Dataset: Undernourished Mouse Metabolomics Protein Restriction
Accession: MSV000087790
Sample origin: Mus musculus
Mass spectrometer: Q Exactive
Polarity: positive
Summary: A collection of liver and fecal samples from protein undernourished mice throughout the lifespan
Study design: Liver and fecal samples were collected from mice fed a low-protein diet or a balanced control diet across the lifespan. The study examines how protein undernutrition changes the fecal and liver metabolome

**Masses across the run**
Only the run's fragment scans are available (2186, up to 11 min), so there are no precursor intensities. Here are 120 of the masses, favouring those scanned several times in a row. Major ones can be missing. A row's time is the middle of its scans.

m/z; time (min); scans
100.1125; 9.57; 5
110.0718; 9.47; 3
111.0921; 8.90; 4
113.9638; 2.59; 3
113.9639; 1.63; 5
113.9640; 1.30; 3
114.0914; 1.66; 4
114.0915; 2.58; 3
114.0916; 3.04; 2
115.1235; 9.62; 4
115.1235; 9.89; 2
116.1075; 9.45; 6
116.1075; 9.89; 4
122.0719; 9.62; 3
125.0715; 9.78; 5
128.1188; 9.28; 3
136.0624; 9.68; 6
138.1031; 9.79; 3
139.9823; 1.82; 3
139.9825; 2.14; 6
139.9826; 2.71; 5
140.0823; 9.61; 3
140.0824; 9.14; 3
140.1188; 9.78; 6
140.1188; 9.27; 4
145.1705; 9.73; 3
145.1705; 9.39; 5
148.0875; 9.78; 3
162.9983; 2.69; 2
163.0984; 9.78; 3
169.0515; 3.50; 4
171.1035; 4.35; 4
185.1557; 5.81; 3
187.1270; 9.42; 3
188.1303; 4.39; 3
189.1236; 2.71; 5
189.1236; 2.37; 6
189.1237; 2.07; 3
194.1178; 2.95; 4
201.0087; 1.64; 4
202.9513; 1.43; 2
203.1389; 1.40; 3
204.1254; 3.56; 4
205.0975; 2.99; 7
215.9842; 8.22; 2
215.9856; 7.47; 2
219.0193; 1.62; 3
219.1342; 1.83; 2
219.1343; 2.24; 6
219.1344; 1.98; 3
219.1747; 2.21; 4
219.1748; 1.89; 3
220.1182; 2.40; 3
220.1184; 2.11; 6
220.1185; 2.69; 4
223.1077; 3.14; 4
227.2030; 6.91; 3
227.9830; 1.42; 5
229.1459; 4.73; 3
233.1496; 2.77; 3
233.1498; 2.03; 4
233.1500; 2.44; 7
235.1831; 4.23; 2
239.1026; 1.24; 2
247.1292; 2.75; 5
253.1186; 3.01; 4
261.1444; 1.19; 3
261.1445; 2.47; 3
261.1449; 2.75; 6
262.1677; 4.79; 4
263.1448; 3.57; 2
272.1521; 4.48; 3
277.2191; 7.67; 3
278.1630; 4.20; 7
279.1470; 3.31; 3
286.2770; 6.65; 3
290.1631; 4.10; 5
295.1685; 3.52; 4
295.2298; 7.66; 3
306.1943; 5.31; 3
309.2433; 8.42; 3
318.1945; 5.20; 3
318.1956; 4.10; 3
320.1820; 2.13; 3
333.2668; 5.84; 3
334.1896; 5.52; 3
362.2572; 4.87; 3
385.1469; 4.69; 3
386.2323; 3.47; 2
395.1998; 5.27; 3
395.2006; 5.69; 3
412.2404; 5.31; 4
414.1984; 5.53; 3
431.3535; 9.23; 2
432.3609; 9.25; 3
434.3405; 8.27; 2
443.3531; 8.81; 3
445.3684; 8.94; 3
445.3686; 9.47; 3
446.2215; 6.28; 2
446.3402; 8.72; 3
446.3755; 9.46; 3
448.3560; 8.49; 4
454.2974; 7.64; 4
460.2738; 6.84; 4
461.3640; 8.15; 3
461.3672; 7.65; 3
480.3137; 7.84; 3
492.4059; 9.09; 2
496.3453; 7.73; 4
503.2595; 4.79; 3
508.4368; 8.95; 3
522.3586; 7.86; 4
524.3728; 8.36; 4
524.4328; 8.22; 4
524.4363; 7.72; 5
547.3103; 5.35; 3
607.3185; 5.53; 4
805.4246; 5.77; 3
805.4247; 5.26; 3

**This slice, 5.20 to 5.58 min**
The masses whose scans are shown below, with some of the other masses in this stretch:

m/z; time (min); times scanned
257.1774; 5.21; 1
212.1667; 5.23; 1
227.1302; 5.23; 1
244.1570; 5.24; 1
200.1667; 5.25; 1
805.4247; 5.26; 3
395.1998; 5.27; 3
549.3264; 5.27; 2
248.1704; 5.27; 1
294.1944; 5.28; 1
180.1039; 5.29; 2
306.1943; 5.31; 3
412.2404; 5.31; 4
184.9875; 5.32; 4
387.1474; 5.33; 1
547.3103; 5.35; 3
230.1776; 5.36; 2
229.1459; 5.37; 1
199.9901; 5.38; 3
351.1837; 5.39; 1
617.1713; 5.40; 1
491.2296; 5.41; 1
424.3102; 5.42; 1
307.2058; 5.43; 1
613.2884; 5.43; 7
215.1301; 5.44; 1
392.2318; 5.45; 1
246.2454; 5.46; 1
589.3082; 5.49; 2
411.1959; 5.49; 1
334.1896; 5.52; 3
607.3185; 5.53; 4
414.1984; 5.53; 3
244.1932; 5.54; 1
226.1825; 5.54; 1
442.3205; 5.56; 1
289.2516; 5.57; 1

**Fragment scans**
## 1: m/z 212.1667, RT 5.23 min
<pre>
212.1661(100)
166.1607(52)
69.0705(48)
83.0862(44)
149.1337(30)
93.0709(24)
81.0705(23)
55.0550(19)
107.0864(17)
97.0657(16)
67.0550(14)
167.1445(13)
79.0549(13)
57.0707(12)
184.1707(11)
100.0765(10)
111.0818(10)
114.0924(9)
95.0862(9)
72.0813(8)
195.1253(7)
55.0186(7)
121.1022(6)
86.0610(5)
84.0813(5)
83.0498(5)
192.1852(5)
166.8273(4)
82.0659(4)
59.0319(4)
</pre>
Losses from the precursor: CO to 184.1707, CH3NO to 167.1445, CH2O2 to 166.1607, C3H9NO2 to 121.1022. Ion formula C12H22NO2+; adduct and structure open. This scan alone may not settle the call. Confidence 0.97.
Possible structures (probability):
  azacyclotridecane-2,13-dione, O=C1CCCCCCCCCCC(=O)N1 as [M+H]+ (14%)
  12-amino-12-oxododecanoic acid, NC(=O)CCCCCCCCCCC(=O)O as [M+H-H2O]+ (in silico) (8%)
  none of these (78%)

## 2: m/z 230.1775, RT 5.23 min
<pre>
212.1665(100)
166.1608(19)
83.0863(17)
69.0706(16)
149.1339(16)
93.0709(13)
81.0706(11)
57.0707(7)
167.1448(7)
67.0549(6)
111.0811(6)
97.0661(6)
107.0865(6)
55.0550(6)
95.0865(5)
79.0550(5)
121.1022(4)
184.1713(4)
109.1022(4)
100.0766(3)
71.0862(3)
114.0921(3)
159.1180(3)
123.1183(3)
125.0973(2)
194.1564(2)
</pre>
Peaks explained: 212.1665 C12H22NO2+, 166.1608 C11H20N+, 83.0863 C6H11+. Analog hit: Dodecanedioic acid | O=C(O)CCCCCCCCCCC(=O)O | [M+H]+ | delta -0.9840 | +HN -O. So [M+H]+ of C12H23NO3. The scaffold is a hypothesis.

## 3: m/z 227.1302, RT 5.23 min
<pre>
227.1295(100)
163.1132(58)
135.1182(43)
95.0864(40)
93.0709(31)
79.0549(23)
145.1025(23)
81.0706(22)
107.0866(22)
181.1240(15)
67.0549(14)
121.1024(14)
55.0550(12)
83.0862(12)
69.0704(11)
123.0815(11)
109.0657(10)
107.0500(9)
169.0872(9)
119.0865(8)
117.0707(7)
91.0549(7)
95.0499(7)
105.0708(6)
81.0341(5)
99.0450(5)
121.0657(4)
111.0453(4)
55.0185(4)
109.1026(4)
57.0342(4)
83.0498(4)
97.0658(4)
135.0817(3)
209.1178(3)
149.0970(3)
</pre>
Losses from the precursor: CH2O2 to 181.1240, CH2O2 + H2O to 163.1132, C5H8O4 to 95.0864, C6H10O4 to 81.0706. C12H19O4+; most likely C12H18O4 as [M+H]+. No structure assigned. This scan alone may not settle the call. Confidence 0.85.

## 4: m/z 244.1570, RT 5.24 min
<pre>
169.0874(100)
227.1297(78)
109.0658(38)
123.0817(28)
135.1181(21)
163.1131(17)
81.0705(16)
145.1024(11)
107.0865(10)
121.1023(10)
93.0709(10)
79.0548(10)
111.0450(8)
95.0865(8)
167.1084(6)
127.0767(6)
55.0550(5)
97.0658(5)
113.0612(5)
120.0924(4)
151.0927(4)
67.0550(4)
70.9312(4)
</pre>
Elutes with scan 3, and the two masses fit one molecule, C12H18O4, as [M+H]+ there and [M+NH4]+ here. From this scan alone: Losses from the precursor: NH3 to 227.1297. Ranked ion formulas (unconfirmed): C12H22NO4+ 0.64. If C12H22NO4+: fragments: 227.1297 C12H19O4+, 169.0874 C9H13O3+.

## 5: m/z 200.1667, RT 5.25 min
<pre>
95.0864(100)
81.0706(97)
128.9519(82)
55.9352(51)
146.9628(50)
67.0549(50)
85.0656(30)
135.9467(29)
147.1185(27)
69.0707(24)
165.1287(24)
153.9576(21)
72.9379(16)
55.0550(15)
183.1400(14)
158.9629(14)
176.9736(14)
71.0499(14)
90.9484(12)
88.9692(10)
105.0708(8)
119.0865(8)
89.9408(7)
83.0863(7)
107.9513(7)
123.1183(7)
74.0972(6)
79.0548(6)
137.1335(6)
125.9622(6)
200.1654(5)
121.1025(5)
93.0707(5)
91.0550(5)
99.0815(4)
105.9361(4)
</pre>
Losses from the precursor: NH3 to 183.1400, H2O + NH3 to 165.1287. Ion formula C11H22NO2+; adduct and structure open. This scan alone may not settle the call. Confidence 0.94.

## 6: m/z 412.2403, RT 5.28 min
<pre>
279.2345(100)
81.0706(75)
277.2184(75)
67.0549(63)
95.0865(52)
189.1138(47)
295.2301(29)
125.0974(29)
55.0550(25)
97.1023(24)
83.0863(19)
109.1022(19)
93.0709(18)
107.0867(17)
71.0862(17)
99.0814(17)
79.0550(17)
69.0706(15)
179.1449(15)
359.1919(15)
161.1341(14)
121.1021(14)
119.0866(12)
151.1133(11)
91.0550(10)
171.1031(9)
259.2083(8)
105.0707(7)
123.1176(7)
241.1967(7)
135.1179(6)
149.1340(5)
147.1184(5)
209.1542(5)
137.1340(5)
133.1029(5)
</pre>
Fragments: 277.2184 C15H33O2S+, 189.1138 C9H17O4+, 125.0974 C8H13O+, 95.0865 C7H11+, 81.0706 C6H9+, 67.0549 C5H7+. C18H38NO7S+; most likely C18H34O7S as [M+NH4]+. No structure assigned. Confidence 0.86.

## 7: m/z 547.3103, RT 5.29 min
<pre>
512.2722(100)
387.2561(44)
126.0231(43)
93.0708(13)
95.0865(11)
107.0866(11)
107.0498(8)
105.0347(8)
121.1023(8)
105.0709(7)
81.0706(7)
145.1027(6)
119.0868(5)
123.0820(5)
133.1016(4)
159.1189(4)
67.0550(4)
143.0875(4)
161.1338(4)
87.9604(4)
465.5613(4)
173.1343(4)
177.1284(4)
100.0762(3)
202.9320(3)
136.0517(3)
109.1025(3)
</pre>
Losses from the precursor: H2O + NH3 to 512.2722. Ion formula probably C26H47N2O8S+. This ion alone may not settle the call. Confidence 0.69.

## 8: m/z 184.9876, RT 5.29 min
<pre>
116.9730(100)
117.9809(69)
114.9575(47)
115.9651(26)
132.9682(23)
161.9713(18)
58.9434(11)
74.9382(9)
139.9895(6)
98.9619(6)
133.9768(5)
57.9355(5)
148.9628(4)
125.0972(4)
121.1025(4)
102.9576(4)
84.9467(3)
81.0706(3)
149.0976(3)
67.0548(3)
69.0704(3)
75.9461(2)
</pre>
Likely inorganic or metal-containing ion. Confidence 0.80.

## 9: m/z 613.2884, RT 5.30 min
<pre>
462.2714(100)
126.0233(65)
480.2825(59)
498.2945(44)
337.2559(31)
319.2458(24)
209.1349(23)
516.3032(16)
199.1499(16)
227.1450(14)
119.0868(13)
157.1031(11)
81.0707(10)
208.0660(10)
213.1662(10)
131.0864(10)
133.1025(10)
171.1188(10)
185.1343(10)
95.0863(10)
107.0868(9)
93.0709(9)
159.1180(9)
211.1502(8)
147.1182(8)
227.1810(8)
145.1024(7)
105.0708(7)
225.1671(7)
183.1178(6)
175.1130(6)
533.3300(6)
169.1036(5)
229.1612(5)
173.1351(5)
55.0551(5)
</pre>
Fragments: 516.3032 C26H46NO7S+, 498.2945 C23H48NO6S2+, 208.0660 C7H14NO4S+, 126.0233 C2H8NO3S+, 119.0868 C9H11+, 81.0707 C6H9+. Tentatively 3-Sulfocholyltaurine, CC(CCC(=O)NCCS(=O)(=O)O)C1CCC2C3C(O)CC4CC(OS(=O)(=O)O)CCC4(C)C3CC(O)C12C or a related isomer (C26H45NO10S2, [M+NH4]+). Confidence 0.52. Likely class: Steroids and steroid derivatives.
Possible structures for C26H45NO10S2 [M+NH4]+ (probability):
  3-Sulfocholyltaurine, CC(CCC(=O)NCCS(=O)(=O)O)C1CCC2C3C(O)CC4CC(OS(=O)(=O)O)CCC4(C)C3CC(O)C12C (26%)
  CC(CCC(=O)NCCS(=O)(=O)O)C1CCC2C3C(OS(=O)(=O)O)CC4CC(O)CCC4(C)C3CC(O)C12C (16%)
  none of these (58%)

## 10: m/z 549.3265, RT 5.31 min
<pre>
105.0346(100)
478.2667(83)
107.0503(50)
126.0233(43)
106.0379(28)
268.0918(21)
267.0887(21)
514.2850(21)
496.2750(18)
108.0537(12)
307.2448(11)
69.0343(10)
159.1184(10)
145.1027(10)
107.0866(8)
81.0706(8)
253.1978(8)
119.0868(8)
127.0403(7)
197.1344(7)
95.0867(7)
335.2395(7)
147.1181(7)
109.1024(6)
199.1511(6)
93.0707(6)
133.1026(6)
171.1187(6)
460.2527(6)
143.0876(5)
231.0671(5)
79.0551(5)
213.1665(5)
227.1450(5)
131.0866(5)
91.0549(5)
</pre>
Losses from the precursor: H2O + NH3 to 514.2850. Assigned ions: 478.2667 C26H40NO5S+, 107.0503 C7H7O+, 105.0346 C7H5O+. C26H49N2O8S+; most likely C26H45NO8S as [M+NH4]+. No structure assigned. Confidence 0.89. Likely class: Steroids and steroid derivatives.

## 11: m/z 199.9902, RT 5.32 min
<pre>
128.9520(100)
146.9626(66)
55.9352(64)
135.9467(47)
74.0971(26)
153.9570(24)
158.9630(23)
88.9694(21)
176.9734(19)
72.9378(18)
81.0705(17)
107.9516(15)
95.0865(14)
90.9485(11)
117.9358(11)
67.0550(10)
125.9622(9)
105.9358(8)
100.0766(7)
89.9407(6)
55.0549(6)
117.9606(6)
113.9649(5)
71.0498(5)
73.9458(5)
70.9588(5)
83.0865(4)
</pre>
Likely inorganic or metal-containing ion. Confidence 0.80.

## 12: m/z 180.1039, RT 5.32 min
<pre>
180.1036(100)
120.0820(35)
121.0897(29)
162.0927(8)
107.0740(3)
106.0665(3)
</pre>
Losses from the precursor: H2O to 162.0927, C2H4O2 to 120.0820. Assigned ions: 162.0927 C10H12NO+, 120.0820 C8H10N+. C10H14NO2+; most likely C10H13NO2 as [M+H]+. No structure assigned. Confidence 0.81. Likely class: Pyridines and derivatives.

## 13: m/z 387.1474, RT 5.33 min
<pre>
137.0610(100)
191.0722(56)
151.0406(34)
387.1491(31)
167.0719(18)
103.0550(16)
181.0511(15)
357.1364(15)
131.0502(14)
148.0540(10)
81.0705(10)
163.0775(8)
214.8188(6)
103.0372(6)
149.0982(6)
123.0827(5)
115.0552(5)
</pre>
Assigned product ions: 191.0722 C11H11O3+, 137.0610 C8H9O2+. Ion formula C21H23O7+; adduct and structure open. Confidence 1.00.

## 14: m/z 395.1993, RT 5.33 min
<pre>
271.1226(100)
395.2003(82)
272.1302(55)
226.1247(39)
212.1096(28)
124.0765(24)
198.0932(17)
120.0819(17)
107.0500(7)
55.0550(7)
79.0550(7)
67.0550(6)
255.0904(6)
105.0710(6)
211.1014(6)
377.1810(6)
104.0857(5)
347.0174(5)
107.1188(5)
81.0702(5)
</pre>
C23H27N2O4+; most likely C23H26N2O4 as [M+H]+. No structure assigned. This scan alone may not settle the call. Confidence 0.74.

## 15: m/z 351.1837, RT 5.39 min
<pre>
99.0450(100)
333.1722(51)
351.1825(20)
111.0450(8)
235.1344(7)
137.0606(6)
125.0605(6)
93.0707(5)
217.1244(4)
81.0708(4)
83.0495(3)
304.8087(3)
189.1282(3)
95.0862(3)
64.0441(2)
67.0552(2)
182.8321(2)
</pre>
Losses from the precursor: H2O to 333.1722. Small ions: 93.0707 C7H9+. Ranked ion formulas (unconfirmed): C19H27O6+ 0.48; C20H23N4O2+ 0.27; C16H31O6S+ 0.12.

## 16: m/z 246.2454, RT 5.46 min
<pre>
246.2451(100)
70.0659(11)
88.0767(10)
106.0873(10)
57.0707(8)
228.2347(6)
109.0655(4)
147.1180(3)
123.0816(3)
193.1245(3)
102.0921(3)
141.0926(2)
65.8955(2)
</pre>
Losses from the precursor: H2O to 228.2347. Ion formula probably C14H32NO2+. This scan alone may not settle the call. Confidence 0.88.

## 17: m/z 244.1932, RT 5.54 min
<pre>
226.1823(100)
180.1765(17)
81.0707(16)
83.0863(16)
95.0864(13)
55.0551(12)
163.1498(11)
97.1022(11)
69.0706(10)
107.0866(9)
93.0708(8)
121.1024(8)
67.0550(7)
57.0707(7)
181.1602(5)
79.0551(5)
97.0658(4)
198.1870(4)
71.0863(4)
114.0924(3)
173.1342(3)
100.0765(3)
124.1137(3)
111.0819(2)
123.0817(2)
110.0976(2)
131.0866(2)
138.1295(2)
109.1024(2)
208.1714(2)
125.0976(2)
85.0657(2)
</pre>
Fragments: 226.1823 C13H24NO2+, 180.1765 C12H22N+. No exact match. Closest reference: Brassylic acid, O=C(O)CCCCCCCCCCCC(=O)O ([M+H]+ 245.1747), shifted by -0.9840 (+HN -O). So [M+H]+ of C13H25NO3. The scaffold is a hypothesis.

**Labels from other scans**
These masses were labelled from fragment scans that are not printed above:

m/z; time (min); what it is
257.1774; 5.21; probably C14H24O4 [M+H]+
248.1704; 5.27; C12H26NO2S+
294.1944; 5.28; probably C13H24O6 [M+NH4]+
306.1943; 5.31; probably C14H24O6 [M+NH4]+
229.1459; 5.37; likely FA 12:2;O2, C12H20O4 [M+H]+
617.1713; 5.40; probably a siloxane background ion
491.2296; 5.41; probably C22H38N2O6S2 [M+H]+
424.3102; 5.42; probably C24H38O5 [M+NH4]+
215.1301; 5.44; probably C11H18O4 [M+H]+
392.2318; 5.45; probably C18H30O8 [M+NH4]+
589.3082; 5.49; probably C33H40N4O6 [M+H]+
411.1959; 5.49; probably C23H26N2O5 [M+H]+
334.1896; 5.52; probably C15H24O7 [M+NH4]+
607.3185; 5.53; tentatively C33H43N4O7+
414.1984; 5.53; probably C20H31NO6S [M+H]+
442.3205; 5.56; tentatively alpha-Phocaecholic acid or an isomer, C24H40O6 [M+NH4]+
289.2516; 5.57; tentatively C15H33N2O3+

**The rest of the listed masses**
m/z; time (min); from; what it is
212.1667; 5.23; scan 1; probably C12H22NO2+
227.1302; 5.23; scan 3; probably C12H18O4 [M+H]+
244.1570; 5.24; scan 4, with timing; probably [M+NH4]+ of the molecule that gives 227.1302 (C12H18O4)
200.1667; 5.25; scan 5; probably C11H22NO2+
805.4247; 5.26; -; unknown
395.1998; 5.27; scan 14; probably C23H26N2O4 [M+H]+
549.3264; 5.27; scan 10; probably C26H45NO8S [M+NH4]+
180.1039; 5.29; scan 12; probably C10H13NO2 [M+H]+
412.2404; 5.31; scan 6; probably C18H34O7S [M+NH4]+
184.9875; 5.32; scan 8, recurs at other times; probably an inorganic or metal-containing ion (perhaps background, or a peak's tail)
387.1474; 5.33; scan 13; C21H23O7+
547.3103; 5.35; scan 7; tentatively C26H47N2O8S+
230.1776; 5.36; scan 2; probably C12H23NO3 [M+H]+
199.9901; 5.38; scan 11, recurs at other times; probably an inorganic or metal-containing ion (perhaps background, or a peak's tail)
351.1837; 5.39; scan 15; unknown
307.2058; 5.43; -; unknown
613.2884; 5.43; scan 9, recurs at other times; tentatively 3-Sulfocholyltaurine or an isomer, C26H45NO10S2 [M+NH4]+ (perhaps background, or a peak's tail)
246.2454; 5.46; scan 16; tentatively C14H32NO2+
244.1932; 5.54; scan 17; probably C13H25NO3 [M+H]+
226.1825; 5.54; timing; probably [M+H-H2O]+ of the molecule that gives 244.1932 (C13H25NO3)

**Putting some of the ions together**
- At 5.23 min, 2 masses probably come from one molecule, C12H18O4: 227.1302 [M+H]+ and 244.1570 [M+NH4]+.
- At 5.54 min, 2 masses probably come from one molecule, C13H25NO3: 244.1932 [M+H]+ and 226.1825 [M+H-H2O]+.